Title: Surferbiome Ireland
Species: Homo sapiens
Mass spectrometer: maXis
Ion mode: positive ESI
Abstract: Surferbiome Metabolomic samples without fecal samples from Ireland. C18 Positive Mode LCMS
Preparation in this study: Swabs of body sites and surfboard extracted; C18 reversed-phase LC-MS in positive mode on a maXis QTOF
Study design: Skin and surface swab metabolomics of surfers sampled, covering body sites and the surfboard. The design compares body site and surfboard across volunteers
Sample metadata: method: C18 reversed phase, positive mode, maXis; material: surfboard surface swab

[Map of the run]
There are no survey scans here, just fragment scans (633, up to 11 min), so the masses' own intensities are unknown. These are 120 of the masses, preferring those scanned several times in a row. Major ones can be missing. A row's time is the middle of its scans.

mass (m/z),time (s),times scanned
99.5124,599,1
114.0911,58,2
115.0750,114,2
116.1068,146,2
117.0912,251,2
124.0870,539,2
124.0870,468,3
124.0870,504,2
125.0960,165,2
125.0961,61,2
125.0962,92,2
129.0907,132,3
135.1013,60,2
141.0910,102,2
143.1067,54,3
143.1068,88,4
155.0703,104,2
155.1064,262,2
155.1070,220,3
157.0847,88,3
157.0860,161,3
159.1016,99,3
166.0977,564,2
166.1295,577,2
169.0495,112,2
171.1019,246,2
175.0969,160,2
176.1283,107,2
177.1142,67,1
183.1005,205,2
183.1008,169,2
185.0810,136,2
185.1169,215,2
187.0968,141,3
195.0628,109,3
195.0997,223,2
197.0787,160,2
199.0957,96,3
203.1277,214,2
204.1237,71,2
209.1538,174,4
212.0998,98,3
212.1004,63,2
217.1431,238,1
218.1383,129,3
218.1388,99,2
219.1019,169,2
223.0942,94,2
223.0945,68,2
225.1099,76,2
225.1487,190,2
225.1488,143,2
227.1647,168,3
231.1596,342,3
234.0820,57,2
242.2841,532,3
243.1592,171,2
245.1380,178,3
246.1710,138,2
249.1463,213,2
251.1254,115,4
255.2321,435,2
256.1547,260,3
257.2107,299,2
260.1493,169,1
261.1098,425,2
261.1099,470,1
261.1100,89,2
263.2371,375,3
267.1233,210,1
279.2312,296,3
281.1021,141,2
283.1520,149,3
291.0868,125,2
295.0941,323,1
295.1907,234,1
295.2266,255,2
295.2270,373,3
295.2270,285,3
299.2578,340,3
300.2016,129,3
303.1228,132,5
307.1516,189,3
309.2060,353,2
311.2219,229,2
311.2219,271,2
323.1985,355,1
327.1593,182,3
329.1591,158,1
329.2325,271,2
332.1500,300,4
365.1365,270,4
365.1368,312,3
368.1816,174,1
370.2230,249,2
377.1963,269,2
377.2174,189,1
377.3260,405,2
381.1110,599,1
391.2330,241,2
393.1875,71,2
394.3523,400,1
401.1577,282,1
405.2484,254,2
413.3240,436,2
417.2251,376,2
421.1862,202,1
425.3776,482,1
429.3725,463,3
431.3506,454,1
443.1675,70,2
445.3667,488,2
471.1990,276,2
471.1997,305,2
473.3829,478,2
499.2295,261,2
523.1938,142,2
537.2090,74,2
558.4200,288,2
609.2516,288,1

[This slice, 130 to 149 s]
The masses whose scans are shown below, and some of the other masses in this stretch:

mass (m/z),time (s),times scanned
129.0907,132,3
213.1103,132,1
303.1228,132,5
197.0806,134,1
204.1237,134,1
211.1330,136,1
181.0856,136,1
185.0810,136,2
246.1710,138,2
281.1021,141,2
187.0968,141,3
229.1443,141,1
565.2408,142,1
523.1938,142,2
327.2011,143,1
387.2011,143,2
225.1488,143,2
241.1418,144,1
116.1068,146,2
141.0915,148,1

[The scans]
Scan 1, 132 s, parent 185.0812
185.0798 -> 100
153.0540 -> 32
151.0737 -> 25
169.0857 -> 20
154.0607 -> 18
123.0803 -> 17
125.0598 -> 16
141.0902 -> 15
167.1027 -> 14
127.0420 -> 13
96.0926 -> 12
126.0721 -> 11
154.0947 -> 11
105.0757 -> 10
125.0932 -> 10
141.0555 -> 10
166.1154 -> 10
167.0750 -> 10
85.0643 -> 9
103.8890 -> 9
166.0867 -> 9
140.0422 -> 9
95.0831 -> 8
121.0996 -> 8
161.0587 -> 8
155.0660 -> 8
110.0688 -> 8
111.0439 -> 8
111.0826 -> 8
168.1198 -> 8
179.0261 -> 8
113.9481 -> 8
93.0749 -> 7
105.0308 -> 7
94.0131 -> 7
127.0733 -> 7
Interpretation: Ion formula C9H13O4+; adduct and structure open.

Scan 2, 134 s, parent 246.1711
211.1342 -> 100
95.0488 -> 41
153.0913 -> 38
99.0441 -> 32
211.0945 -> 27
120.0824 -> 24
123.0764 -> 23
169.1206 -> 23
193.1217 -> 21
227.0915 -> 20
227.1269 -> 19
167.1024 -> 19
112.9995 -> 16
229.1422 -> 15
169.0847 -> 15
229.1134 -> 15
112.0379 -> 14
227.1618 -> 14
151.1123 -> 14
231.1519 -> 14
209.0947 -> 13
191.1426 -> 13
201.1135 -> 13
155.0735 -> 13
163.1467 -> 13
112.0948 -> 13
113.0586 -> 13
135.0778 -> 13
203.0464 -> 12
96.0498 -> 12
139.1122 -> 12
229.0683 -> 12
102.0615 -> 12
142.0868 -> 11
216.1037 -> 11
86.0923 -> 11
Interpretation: Ion formula C12H24NO4+; adduct and structure open.

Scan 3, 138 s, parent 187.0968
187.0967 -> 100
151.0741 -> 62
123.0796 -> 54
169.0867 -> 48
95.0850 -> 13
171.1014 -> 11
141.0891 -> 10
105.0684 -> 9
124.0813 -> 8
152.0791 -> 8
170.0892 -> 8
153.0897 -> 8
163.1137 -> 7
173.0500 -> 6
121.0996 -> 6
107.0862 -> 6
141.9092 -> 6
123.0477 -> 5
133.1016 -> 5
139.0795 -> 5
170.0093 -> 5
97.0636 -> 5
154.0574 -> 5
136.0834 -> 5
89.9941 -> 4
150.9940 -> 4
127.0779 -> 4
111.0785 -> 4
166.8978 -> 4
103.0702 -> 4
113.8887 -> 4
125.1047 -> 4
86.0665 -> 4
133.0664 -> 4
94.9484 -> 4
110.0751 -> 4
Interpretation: Ion C9H15O4+, likely [M+H]+ of C9H14O4; structure open.

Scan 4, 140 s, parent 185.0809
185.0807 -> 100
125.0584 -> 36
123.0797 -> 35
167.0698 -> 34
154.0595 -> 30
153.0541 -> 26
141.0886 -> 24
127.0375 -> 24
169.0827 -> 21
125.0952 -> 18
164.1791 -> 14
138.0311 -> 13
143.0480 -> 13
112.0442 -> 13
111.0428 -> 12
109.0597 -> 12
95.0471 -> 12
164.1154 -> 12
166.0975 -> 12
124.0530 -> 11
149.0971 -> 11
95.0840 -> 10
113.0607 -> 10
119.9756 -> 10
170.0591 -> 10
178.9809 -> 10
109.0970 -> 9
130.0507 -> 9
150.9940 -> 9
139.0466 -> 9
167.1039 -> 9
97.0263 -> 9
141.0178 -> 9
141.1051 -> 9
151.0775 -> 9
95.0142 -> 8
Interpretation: Ion C9H13O4+, likely [M+H]+ of C9H12O4; structure open.

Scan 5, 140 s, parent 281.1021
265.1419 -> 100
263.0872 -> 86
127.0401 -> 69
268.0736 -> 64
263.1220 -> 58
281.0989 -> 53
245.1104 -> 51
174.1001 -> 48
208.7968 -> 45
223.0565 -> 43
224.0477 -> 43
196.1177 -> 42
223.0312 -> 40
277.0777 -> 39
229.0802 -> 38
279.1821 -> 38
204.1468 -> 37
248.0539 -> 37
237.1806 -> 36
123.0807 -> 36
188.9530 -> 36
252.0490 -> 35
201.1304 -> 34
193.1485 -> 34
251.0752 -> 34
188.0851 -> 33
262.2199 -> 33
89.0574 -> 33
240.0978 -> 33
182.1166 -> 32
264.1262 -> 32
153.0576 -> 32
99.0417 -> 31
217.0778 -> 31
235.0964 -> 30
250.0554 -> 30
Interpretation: Ion formula probably C14H17O6+. A better scan would help confirm this. Some main peaks are unassigned, so the spectrum may be mixed.

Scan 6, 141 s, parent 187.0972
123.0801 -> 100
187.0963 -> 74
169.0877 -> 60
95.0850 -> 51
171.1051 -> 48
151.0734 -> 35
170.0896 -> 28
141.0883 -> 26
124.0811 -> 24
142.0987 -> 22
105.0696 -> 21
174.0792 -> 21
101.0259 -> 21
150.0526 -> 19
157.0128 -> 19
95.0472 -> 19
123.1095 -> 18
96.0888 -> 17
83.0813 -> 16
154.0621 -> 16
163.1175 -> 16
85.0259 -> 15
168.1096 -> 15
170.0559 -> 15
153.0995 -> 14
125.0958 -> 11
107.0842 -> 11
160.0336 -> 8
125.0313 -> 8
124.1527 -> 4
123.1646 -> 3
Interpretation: Ion C9H15O4+, likely [M+H]+ of C9H14O4; structure open.

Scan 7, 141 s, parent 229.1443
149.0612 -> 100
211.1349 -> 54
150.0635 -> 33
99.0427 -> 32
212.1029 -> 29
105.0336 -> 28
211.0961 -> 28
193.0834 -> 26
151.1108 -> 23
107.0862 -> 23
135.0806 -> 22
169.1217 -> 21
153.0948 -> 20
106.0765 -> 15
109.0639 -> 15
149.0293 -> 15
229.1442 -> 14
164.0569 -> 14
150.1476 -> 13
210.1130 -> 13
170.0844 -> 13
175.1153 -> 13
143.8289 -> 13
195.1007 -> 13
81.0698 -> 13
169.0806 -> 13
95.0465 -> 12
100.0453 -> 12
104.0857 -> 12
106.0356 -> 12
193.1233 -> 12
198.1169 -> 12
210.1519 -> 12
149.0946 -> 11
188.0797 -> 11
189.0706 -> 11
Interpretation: Ion formula C12H21O4+; adduct and structure open. A better scan would help confirm this. Some main peaks are unassigned, so the spectrum may be mixed.

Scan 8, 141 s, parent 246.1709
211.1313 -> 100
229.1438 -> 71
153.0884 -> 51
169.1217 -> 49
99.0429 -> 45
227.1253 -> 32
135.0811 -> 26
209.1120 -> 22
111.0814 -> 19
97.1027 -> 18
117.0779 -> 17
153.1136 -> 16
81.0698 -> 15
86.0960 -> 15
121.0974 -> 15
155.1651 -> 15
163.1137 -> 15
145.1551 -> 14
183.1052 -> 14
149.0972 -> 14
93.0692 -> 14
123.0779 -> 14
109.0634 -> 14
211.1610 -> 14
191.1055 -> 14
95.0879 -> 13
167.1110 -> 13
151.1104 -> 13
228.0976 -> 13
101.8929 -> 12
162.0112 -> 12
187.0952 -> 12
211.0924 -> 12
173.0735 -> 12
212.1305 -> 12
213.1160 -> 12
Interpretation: Ion formula C12H24NO4+; adduct and structure open. A better scan would help confirm this.

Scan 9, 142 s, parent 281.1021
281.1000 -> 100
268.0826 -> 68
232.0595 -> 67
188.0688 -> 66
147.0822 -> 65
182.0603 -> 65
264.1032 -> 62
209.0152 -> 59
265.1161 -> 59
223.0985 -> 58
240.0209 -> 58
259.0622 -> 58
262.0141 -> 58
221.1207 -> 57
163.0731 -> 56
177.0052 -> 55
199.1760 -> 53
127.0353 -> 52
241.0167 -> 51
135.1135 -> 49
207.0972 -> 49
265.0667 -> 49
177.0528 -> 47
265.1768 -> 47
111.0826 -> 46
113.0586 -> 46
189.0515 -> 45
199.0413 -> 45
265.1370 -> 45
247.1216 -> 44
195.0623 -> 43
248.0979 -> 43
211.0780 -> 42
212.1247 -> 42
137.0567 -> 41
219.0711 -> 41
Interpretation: Ion formula probably C14H17O6+. A better scan would help confirm this. Some main peaks are unassigned, so the spectrum may be mixed.

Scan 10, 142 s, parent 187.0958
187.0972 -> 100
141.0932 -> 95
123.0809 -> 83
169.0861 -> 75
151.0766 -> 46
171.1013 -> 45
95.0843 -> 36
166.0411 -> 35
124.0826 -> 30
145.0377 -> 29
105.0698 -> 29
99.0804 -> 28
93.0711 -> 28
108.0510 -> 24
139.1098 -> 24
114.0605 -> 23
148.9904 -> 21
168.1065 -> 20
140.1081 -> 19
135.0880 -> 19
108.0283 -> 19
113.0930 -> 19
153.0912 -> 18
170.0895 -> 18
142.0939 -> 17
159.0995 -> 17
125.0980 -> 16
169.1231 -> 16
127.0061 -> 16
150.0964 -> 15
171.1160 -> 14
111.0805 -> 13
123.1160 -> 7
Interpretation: Ion formula C9H15O4+; adduct and structure open. A better scan would help confirm this.

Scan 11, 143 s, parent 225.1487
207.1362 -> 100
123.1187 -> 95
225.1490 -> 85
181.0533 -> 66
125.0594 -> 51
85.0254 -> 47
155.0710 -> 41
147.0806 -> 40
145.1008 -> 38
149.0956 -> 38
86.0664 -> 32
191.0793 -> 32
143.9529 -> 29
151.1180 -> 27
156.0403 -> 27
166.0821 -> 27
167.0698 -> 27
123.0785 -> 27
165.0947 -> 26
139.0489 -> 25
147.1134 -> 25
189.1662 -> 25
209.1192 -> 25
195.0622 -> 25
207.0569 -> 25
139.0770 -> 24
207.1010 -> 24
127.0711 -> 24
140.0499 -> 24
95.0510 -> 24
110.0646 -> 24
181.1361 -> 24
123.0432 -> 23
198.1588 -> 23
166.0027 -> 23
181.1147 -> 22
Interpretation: Ion formula C13H21O3+; adduct and structure open. Some main peaks are unassigned, so the spectrum may be mixed.

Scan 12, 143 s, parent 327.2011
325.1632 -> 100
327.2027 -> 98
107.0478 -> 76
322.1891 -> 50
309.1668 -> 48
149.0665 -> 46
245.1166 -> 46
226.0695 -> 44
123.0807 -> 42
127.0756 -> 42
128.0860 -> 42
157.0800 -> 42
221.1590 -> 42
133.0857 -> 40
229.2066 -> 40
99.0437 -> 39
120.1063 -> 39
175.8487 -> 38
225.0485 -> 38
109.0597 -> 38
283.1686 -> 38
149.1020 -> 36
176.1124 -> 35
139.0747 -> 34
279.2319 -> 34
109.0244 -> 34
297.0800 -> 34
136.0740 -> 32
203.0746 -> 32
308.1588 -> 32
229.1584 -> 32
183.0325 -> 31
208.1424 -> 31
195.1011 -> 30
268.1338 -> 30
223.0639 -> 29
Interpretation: Ion formula probably C14H31O8+. A better scan would help confirm this. Some main peaks are unassigned, so the spectrum may be mixed.

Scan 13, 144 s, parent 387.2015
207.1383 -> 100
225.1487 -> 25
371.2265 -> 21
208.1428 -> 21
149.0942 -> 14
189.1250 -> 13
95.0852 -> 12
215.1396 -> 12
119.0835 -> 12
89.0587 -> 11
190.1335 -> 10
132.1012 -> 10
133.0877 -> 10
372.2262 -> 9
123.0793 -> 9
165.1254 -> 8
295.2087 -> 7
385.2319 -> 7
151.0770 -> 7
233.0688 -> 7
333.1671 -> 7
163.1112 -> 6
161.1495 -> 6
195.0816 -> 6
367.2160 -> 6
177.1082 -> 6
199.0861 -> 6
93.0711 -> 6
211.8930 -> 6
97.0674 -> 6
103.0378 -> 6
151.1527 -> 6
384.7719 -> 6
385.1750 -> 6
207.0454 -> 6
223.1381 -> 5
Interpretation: Ion C19H31O8+, likely [M+H]+ of C19H30O8; structure open.
Ranked candidates for C19H30O8 [M+H]+:
  Macarangioside D, CC(C=CC1C(CO)=CC(=O)CC1(C)C)OC1OC(CO)C(O)C(O)C1O: 9%
  CC(=O)C=CC12OC1(C)CC(OC1OC(CO)C(O)C(O)C1O)CC2(C)C: 5%
  CC1=CC(=O)CC(C)(C)C1=CC(O)C(C)OC1OC(CO)C(O)C(O)C1O: 5%
  other: 81%
Peaks:
  m/z 89.0587 C4H9O2+
  m/z 95.0852 C7H11+
  m/z 163.1112 C11H15O+
  m/z 195.0816 C14H11O+
  m/z 207.1383 C13H19O2+
  m/z 225.1487 C13H21O3+

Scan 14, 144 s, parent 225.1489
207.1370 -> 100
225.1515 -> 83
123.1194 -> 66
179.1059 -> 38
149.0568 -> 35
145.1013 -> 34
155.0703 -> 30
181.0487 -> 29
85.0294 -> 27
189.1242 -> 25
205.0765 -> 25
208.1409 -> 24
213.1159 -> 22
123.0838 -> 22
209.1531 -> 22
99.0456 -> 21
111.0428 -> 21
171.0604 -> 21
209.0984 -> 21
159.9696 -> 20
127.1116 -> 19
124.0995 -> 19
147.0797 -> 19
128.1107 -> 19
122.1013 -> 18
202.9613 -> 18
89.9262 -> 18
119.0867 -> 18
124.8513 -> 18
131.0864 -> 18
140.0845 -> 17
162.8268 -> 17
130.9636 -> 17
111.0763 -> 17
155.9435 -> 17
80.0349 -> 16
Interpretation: Losses from the precursor: H2O to 207.1370, C2H6O to 179.1059. Small ions: 85.0294 C4H5O2+. No confident formula. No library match.

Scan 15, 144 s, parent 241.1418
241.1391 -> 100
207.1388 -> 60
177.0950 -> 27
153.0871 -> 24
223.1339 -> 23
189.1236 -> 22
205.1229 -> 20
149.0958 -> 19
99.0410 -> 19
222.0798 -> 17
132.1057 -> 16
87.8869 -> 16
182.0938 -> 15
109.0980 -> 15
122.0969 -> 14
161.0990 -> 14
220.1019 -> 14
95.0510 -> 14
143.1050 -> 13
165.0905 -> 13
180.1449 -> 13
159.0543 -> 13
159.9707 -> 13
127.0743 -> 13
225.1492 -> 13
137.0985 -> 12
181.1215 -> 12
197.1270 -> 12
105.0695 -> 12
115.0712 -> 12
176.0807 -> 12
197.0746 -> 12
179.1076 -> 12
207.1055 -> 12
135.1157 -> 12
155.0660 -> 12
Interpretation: Losses from the precursor: C5H8O4 to 109.0980. Small ions: 122.0969 C8H12N+, 105.0695 C8H9+. No confident formula. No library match.

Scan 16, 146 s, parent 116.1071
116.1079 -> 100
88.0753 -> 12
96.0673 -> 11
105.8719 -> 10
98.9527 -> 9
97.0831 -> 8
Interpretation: Ion formula C6H14NO+; adduct and structure open.

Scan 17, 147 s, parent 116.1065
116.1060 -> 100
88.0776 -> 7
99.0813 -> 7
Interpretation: Ion formula C6H14NO+; adduct and structure open. A better scan would help confirm this.
Peaks:
  m/z 99.0813 C6H11O+
  m/z 116.1060 C6H14NO+ (precursor)

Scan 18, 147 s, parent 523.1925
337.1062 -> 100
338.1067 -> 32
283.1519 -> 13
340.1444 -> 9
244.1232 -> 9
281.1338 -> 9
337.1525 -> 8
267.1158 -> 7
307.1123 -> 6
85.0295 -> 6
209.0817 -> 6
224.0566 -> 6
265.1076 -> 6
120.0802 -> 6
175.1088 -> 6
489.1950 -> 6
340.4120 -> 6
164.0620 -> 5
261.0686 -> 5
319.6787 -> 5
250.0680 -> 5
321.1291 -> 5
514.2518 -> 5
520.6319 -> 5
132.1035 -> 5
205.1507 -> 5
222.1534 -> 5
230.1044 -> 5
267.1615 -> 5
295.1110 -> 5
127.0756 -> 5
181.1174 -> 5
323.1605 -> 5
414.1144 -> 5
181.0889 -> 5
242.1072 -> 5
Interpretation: Small ions: 127.0756 C7H11O2+, 120.0802 C8H10N+. No confident formula. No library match.

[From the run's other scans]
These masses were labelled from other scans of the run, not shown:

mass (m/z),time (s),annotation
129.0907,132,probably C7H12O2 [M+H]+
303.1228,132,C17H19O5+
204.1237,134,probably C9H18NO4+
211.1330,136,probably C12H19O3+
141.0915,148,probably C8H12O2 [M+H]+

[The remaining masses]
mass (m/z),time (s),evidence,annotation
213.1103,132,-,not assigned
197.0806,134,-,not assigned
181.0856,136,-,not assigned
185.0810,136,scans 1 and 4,probably C9H12O4 [M+H]+
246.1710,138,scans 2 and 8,probably C12H24NO4+
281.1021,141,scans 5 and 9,tentatively C14H17O6+ (the spectrum may be mixed)
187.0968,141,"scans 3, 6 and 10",probably C9H14O4 [M+H]+
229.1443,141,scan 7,probably C12H21O4+ (the spectrum may be mixed)
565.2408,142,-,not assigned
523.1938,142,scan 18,not assigned
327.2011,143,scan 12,tentatively C14H31O8+ (the spectrum may be mixed)
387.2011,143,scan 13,probably C19H30O8 [M+H]+
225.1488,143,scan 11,probably C13H21O3+ (the spectrum may be mixed)
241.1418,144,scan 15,not assigned
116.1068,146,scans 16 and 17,probably C6H14NO+